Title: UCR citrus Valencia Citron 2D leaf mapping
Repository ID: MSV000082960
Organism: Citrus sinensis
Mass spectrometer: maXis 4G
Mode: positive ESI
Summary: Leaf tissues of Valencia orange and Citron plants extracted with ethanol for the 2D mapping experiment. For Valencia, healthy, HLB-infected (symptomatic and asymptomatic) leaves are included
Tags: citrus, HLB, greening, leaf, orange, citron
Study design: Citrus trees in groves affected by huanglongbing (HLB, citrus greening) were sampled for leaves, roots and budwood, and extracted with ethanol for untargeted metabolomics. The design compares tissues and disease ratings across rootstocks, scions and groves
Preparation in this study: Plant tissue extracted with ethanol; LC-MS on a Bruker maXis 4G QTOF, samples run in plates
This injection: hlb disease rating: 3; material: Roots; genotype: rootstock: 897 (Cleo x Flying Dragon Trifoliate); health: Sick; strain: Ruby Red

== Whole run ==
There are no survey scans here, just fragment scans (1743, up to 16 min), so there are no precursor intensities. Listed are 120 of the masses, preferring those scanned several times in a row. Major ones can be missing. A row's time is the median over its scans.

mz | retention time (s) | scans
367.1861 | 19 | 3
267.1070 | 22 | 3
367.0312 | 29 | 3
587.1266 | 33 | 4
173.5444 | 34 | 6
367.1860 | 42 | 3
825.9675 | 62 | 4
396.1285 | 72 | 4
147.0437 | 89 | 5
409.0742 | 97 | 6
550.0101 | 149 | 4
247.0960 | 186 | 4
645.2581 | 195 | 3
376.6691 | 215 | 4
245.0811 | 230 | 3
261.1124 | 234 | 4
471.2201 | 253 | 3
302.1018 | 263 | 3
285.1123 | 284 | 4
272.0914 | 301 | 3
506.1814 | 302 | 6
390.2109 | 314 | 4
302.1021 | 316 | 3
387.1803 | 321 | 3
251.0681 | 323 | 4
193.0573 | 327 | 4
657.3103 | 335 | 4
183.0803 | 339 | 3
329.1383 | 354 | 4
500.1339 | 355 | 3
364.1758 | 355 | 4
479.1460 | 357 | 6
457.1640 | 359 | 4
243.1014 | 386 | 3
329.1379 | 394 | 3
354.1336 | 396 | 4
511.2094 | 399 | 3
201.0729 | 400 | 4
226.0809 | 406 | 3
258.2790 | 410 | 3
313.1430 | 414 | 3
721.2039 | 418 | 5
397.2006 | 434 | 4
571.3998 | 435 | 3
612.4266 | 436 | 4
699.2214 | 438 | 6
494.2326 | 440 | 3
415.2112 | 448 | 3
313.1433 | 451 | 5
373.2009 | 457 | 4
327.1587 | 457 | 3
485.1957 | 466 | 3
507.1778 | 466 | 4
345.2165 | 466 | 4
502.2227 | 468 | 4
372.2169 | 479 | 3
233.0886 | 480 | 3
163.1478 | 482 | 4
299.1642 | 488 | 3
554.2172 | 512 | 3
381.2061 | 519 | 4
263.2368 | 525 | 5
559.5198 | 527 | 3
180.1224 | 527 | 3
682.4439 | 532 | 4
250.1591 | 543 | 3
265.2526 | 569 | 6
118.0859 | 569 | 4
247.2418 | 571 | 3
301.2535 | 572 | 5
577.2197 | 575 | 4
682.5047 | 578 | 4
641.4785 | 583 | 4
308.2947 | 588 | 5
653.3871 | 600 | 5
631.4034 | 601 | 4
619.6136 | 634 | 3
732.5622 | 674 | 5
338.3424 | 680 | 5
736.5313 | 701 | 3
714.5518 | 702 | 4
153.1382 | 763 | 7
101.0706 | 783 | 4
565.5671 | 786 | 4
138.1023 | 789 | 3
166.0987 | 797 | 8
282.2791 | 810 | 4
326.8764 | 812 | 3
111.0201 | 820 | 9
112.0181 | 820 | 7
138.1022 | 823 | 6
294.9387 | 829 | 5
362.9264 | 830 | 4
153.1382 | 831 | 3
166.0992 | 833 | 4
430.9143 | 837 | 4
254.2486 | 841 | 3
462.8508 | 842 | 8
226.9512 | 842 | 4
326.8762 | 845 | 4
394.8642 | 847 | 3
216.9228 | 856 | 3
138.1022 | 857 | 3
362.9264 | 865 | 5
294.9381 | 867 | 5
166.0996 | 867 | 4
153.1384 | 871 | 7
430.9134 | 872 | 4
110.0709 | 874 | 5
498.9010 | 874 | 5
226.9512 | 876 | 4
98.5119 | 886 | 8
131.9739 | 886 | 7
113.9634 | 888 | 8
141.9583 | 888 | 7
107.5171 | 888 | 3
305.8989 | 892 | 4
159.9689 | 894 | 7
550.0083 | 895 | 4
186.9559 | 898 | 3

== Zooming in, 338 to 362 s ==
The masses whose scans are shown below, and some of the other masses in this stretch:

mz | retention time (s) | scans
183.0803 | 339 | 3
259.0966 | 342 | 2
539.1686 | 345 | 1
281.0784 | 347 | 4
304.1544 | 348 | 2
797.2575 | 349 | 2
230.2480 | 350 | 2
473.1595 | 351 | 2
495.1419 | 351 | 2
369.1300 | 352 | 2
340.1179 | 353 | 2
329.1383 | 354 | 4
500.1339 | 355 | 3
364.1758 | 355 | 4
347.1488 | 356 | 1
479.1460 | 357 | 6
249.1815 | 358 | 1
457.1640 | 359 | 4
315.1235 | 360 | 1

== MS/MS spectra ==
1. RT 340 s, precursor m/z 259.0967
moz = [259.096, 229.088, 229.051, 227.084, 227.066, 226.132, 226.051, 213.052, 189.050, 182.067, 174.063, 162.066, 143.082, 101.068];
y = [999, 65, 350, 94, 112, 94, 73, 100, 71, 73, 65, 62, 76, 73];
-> Tentatively Xanthoxyletin, COc1c2c(cc3oc(=O)ccc13)OC(C)(C)C=C2 or a related isomer (C15H14O4, [M+H]+).

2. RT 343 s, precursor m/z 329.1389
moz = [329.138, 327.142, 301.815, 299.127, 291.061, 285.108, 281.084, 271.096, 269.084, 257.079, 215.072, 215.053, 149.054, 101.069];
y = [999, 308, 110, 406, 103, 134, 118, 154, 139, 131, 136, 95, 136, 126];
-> Tentative composition C19H21O5+. A better scan would help confirm this.

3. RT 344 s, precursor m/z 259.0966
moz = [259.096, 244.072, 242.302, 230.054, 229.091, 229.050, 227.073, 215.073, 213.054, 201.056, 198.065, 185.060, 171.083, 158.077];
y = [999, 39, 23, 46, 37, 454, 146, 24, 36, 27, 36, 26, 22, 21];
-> Assigned ions: 229.050 C13H9O4+, 213.054 C13H9O3+, 185.060 C12H9O2+. Tentatively Xanthoxyletin, COc1c2c(cc3oc(=O)ccc13)OC(C)(C)C=C2 or a related isomer (C15H14O4, [M+H]+). Confidence 0.55. Class: Coumarins and derivatives.
Ranked candidates for C15H14O4 [M+H]+:
- Xanthoxyletin, COc1c2c(cc3oc(=O)ccc13)OC(C)(C)C=C2, p=0.13
- 4-methoxy-8,8-dimethylpyrano[2,3-f]chromen-2-one, COc1cc(=O)oc2c3c(ccc12)OC(C)(C)C=C3, p=0.13
- Alloxanthoxyletin, COc1cc2oc(=O)ccc2c2c1C=CC(C)(C)O2, p=0.13
- 5-Methoxyseselin, COc1cc2c(c3oc(=O)ccc13)C=CC(C)(C)O2, p=0.10
- none of these, p=0.51

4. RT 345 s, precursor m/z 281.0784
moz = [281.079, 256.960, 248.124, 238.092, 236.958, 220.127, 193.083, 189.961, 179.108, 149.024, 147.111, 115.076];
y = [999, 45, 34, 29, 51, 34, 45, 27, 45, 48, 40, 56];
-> Tentative composition C15H14NaO4+. A better scan would help confirm this.

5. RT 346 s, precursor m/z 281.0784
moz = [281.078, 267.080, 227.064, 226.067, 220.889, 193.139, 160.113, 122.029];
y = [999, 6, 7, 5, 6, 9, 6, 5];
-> Composition C15H14NaO4+; not identified further. This ion alone may not settle the call.

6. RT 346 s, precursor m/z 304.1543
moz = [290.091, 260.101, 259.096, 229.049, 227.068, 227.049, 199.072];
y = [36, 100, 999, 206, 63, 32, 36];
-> Tentative composition C17H22NO4+. Confidence 0.73.

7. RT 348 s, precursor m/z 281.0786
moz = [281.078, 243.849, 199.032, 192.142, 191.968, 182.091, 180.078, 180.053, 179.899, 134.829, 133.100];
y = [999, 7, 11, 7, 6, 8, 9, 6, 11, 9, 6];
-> Tentative composition C15H14NaO4+. A better scan would help confirm this.

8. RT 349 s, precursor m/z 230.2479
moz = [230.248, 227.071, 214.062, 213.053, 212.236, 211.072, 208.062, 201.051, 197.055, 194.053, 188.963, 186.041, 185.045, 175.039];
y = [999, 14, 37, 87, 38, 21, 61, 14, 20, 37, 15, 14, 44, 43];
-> Tentative composition C14H32NO+.

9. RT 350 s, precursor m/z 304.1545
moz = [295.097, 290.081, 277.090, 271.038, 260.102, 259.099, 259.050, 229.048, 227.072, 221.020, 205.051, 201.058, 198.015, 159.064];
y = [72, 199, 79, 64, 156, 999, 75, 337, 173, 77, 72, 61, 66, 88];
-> Assigned product ions: 227.072 C14H11O3+, 205.051 C11H9O4+, 159.064 C7H11O4+. Tentative composition C17H22NO4+. Some main peaks are unassigned, so the spectrum may be mixed.

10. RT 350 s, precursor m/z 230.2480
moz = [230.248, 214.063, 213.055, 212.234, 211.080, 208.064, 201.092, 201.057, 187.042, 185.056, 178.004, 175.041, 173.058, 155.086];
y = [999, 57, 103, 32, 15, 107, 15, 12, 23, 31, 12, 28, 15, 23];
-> Tentative composition C14H32NO+.

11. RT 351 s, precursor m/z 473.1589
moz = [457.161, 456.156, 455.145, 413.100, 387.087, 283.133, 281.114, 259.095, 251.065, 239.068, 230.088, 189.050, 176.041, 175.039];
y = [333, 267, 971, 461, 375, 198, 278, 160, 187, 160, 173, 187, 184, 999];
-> Assigned ions: 455.145 C28H23O6+, 413.100 C25H17O6+, 387.087 C23H15O6+, 283.133 C18H19O3+, 281.114 C18H17O3+, 175.039 C10H7O3+. Tentative composition C28H25O7+. Confidence 0.56.
Ranked candidates for C28H24O7 [M+H]+:
- CC1=CC2c3c(ccc4ccc(=O)oc34)OC(C(O)c3c(O)ccc4ccc(=O)oc34)C2(C)CC1, p=0.14
- none of these, p=0.86

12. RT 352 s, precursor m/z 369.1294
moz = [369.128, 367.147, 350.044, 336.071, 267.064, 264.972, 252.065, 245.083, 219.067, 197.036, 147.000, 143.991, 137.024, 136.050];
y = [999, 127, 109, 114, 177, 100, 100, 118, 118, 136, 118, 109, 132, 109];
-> Tentative composition C19H22NaO6+. A better scan would help confirm this.

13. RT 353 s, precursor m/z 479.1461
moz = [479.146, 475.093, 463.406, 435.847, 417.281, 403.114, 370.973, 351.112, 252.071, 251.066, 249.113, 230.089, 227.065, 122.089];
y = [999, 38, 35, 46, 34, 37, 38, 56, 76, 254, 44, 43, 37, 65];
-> Tentative composition C28H24NaO6+. A better scan would help confirm this.

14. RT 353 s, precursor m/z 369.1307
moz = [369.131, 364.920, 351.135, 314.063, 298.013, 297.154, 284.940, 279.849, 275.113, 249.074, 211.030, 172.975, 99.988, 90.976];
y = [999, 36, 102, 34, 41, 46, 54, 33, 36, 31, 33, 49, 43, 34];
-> Tentative composition C19H22NaO6+. A better scan would help confirm this.

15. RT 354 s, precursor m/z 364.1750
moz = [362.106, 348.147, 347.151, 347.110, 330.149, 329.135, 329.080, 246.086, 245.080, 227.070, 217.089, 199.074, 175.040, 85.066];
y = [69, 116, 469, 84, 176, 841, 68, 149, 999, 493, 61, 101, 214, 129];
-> Tentatively CC(C)CC(=O)OC1C(O)c2c(ccc3ccc(=O)oc23)OC1(C)C or a related isomer (C19H22O6, [M+NH4]+). Confidence 0.51. Class: Coumarins and derivatives.
Ranked candidates for C19H22O6 [M+NH4]+:
- CC(C)CC(=O)OC1C(O)c2c(ccc3ccc(=O)oc23)OC1(C)C, p=0.34
- CC(C)CC(=O)OC1c2c(ccc3ccc(=O)oc23)OC(C)(C)C1O, p=0.08
- CCC(C)C(=O)OC1C(O)c2c(ccc3ccc(=O)oc23)OC1(C)C, p=0.06
- CCC(C)C(=O)OC1c2c(ccc3ccc(=O)oc23)OC(C)(C)C1O, p=0.03
- none of these, p=0.49

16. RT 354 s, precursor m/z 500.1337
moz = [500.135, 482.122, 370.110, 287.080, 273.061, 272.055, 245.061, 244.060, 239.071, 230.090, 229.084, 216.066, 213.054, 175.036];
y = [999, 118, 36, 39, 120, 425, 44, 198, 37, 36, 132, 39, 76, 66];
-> Fragments: 272.055 C14H10NO5+, 244.060 C13H10NO4+. Likely formula C28H21NO8 ([M+H]+, ion C28H22NO8+). Confidence 0.74.
Ranked candidates for C28H21NO8 [M+H]+:
- COc1cc(O)c2c(=O)c3ccc4c(c3[nH]c2c1)OCC(C)(C=Cc1c(O)ccc2ccc(=O)oc12)O4 (in silico), p=0.09
- Cn1c2cc(O)cc(O)c2c(=O)c2ccc3c(c21)OCC(C)(C=Cc1c(O)ccc2ccc(=O)oc12)O3 (in silico), p=0.06
- none of these, p=0.85

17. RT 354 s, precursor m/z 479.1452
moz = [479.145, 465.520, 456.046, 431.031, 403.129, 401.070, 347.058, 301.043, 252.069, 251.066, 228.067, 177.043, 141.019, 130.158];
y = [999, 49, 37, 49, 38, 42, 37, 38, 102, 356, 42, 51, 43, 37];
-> Composition C28H24NaO6+; not identified further. A better scan would help confirm this.

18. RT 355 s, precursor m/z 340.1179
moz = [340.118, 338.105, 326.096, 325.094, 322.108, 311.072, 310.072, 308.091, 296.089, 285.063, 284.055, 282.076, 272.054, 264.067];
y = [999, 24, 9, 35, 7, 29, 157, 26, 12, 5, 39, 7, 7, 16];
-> Fragment formulas: 310.072 C17H12NO5+, 308.091 C18H14NO4+, 296.089 C17H14NO4+, 284.055 C15H10NO5+, 282.076 C16H12NO4+, 264.067 C16H10NO3+. Likely formula C19H17NO5 ([M+H]+, ion C19H18NO5+). Confidence 1.00. Class: Quinolines and derivatives.
Ranked candidates for C19H17NO5 [M+H]+:
- COc1c(O)ccc2c(=O)c3c(O)cc4c(c3[nH]c12)C=CC(C)(C)O4, p=0.20
- Citracridone III, Cn1c2c(O)c(O)ccc2c(=O)c2c(O)cc3c(c21)C=CC(C)(C)O3, p=0.05
- none of these, p=0.75

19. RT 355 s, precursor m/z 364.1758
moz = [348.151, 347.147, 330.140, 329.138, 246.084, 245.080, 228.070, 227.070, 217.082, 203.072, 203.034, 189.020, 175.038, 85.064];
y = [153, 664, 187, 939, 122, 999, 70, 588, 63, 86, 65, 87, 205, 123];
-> Tentatively CC(C)CC(=O)OC1C(O)c2c(ccc3ccc(=O)oc23)OC1(C)C or a related isomer (C19H22O6, [M+NH4]+). Confidence 0.51. Class: Coumarins and derivatives.
Ranked candidates for C19H22O6 [M+NH4]+:
- CC(C)CC(=O)OC1C(O)c2c(ccc3ccc(=O)oc23)OC1(C)C, p=0.34
- CC(C)CC(=O)OC1c2c(ccc3ccc(=O)oc23)OC(C)(C)C1O, p=0.08
- CCC(C)C(=O)OC1C(O)c2c(ccc3ccc(=O)oc23)OC1(C)C, p=0.06
- CCC(C)C(=O)OC1c2c(ccc3ccc(=O)oc23)OC(C)(C)C1O, p=0.03
- none of these, p=0.49

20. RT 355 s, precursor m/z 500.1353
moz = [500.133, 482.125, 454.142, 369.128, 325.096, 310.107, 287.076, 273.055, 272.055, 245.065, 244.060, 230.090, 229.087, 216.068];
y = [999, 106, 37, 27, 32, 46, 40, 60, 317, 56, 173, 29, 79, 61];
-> Likely formula C28H21NO8 ([M+H]+, ion C28H22NO8+). A better scan would help confirm this. Confidence 0.73.
Ranked candidates for C28H21NO8 [M+H]+:
- COc1cc(O)c2c(=O)c3ccc4c(c3[nH]c2c1)OCC(C)(C=Cc1c(O)ccc2ccc(=O)oc12)O4 (in silico), p=0.06
- Cn1c2cc(O)cc(O)c2c(=O)c2ccc3c(c21)OCC(C)(C=Cc1c(O)ccc2ccc(=O)oc12)O3 (in silico), p=0.04
- none of these, p=0.90

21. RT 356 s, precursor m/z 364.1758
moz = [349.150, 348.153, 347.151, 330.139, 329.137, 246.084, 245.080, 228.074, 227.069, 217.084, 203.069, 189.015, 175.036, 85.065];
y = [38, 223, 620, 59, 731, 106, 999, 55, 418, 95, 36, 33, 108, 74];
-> Tentatively CC(C)CC(=O)OC1C(O)c2c(ccc3ccc(=O)oc23)OC1(C)C or a related isomer (C19H22O6, [M+NH4]+). Confidence 0.51. Class: Coumarins and derivatives.
Ranked candidates for C19H22O6 [M+NH4]+:
- CC(C)CC(=O)OC1C(O)c2c(ccc3ccc(=O)oc23)OC1(C)C, p=0.34
- CC(C)CC(=O)OC1c2c(ccc3ccc(=O)oc23)OC(C)(C)C1O, p=0.08
- CCC(C)C(=O)OC1C(O)c2c(ccc3ccc(=O)oc23)OC1(C)C, p=0.06
- CCC(C)C(=O)OC1c2c(ccc3ccc(=O)oc23)OC(C)(C)C1O, p=0.03
- none of these, p=0.49

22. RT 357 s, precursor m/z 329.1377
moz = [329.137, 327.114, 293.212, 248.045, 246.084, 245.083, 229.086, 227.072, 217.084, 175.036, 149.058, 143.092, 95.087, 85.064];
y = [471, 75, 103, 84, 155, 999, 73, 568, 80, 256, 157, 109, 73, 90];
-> Comes out with scan 15, and the two masses fit one molecule, C19H22O6, as [M+NH4]+ there and [M+H-H2O]+ here. So this ion is probably C19H21O5+.
Ranked candidates:
- CC1(C)Oc2ccc3ccc(=O)oc3c2C(O)C1OC1CCCCO1 as [M+H-H2O]+, p=0.05
- C=C(C)C1OC1c1c(OCC2OC2(C)C)ccc2ccc(=O)oc12 as [M+H]+, p=0.03
- CC(C)CC(=O)OC1C(O)c2c(ccc3ccc(=O)oc23)OC1(C)C as [M+H-H2O]+, p=0.03
- none of these, p=0.89

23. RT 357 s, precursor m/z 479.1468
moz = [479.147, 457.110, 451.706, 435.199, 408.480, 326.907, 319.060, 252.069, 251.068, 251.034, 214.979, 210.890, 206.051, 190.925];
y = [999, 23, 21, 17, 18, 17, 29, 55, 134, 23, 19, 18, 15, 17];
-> Composition C28H24NaO6+; not identified further. A better scan would help confirm this.

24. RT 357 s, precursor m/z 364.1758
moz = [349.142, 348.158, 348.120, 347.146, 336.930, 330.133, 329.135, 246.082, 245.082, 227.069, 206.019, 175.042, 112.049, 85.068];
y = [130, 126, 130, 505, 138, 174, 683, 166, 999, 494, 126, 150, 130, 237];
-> Likely formula C19H22O6 ([M+NH4]+, ion C19H26NO6+). Confidence 0.83. Class: Coumarins and derivatives.
Ranked candidates for C19H22O6 [M+NH4]+:
- CC(C)CC(=O)OC1C(O)c2c(ccc3ccc(=O)oc23)OC1(C)C, p=0.09
- CC(C)CC(=O)OC1c2c(ccc3ccc(=O)oc23)OC(C)(C)C1O, p=0.08
- CCC(C)C(=O)OC1C(O)c2c(ccc3ccc(=O)oc23)OC1(C)C, p=0.04
- CCC(C)C(=O)OC1c2c(ccc3ccc(=O)oc23)OC(C)(C)C1O, p=0.03
- none of these, p=0.76

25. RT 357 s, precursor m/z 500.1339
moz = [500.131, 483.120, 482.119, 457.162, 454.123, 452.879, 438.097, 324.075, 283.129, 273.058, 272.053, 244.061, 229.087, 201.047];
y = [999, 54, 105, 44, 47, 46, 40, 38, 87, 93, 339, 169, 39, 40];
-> Tentative composition C28H22NO8+. Confidence 0.83.

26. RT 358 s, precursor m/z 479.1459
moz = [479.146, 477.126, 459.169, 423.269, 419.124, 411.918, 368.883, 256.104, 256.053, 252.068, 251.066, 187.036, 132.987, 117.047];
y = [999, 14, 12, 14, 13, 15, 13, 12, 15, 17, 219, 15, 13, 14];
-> Composition C28H24NaO6+; not identified further. A better scan would help confirm this. Confidence 0.97.

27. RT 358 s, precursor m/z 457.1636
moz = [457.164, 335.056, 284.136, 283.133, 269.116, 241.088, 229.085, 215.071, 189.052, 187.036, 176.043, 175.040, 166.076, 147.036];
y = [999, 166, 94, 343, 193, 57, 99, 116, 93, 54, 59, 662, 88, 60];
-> Tentative composition C28H25O6+. This ion alone may not settle the call. Confidence 0.66.

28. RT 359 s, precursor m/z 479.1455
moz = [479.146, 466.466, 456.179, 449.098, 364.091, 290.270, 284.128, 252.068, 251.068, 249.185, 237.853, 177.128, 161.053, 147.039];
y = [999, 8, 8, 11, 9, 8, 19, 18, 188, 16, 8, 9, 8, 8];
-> Composition C28H24NaO6+; not identified further. A better scan would help confirm this. Confidence 0.97.

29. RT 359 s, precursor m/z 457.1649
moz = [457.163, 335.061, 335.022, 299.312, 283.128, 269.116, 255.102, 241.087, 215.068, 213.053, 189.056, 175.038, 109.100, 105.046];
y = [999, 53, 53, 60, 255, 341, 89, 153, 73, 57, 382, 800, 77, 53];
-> Tentative composition C28H25O6+. This ion alone may not settle the call. Confidence 0.73.

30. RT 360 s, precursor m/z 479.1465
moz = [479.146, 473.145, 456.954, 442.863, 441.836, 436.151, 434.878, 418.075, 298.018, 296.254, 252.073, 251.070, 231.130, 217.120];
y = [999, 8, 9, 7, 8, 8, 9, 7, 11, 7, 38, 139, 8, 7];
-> Composition C28H24NaO6+; not identified further. A better scan would help confirm this. Confidence 0.97.

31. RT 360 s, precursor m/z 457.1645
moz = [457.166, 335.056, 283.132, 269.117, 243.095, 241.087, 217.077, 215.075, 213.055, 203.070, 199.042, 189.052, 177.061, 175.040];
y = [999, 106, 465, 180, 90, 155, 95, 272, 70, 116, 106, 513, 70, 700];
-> No confident match or formula.

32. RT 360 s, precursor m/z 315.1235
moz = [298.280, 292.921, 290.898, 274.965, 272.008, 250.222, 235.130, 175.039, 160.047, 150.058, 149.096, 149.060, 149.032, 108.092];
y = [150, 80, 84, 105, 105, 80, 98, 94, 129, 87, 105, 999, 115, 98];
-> Fragments: 149.096 C10H13O+, 149.060 C9H9O2+. Tentatively Diethylene glycol dibenzoate, O=C(OCCOCCOC(=O)c1ccccc1)c1ccccc1 or a related isomer (C18H18O5, [M+H]+). Confidence 0.58.
Ranked candidates for C18H18O5 [M+H]+:
- Diethylene glycol dibenzoate, O=C(OCCOCCOC(=O)c1ccccc1)c1ccccc1, p=0.43
- none of these, p=0.57

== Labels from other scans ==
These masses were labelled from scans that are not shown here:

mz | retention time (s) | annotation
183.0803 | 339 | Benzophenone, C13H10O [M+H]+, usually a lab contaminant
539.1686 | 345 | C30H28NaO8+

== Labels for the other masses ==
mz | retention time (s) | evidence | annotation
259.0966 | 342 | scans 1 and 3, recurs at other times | tentatively Xanthoxyletin or an isomer, C15H14O4 [M+H]+ (perhaps background, or a peak's tail)
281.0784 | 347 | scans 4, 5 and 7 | tentatively C15H14NaO4+
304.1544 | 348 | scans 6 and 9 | tentatively C17H22NO4+
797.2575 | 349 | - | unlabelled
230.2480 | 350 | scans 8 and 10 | tentatively C14H32NO+
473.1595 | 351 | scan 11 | tentatively C28H25O7+
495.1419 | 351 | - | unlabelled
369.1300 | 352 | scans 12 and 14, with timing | probably [M+Na]+ of the molecule that gives 364.1758 (C19H22O6)
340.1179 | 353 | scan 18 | probably C19H17NO5 [M+H]+
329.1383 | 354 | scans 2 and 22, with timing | probably [M+H-H2O]+ of the molecule that gives 364.1758 (C19H22O6)
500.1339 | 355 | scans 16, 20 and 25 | probably C28H21NO8 [M+H]+
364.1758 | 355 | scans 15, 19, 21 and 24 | tentatively CC(C)CC(=O)OC1C(O)c2c(ccc3ccc(=O)oc23)OC1(C)C or an isomer, C19H22O6 [M+NH4]+
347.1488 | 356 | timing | probably [M+H]+ of the molecule that gives 364.1758 (C19H22O6)
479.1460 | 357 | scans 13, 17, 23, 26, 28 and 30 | tentatively C28H24NaO6+
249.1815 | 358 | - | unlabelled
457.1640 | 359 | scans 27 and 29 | tentatively C28H25O6+
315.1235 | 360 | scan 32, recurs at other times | tentatively Diethylene glycol dibenzoate or an isomer, C18H18O5 [M+H]+, usually a lab contaminant (perhaps background, or a peak's tail)

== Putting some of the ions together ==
- At 355 s, 4 masses probably come from one molecule, tentatively CC(C)CC(=O)OC1C(O)c2c(ccc3ccc(=O)oc23)OC1(C)C or an isomer (C19H22O6): 364.1758 [M+NH4]+, 347.1488 [M+H]+, 369.1300 [M+Na]+ and 329.1383 [M+H-H2O]+.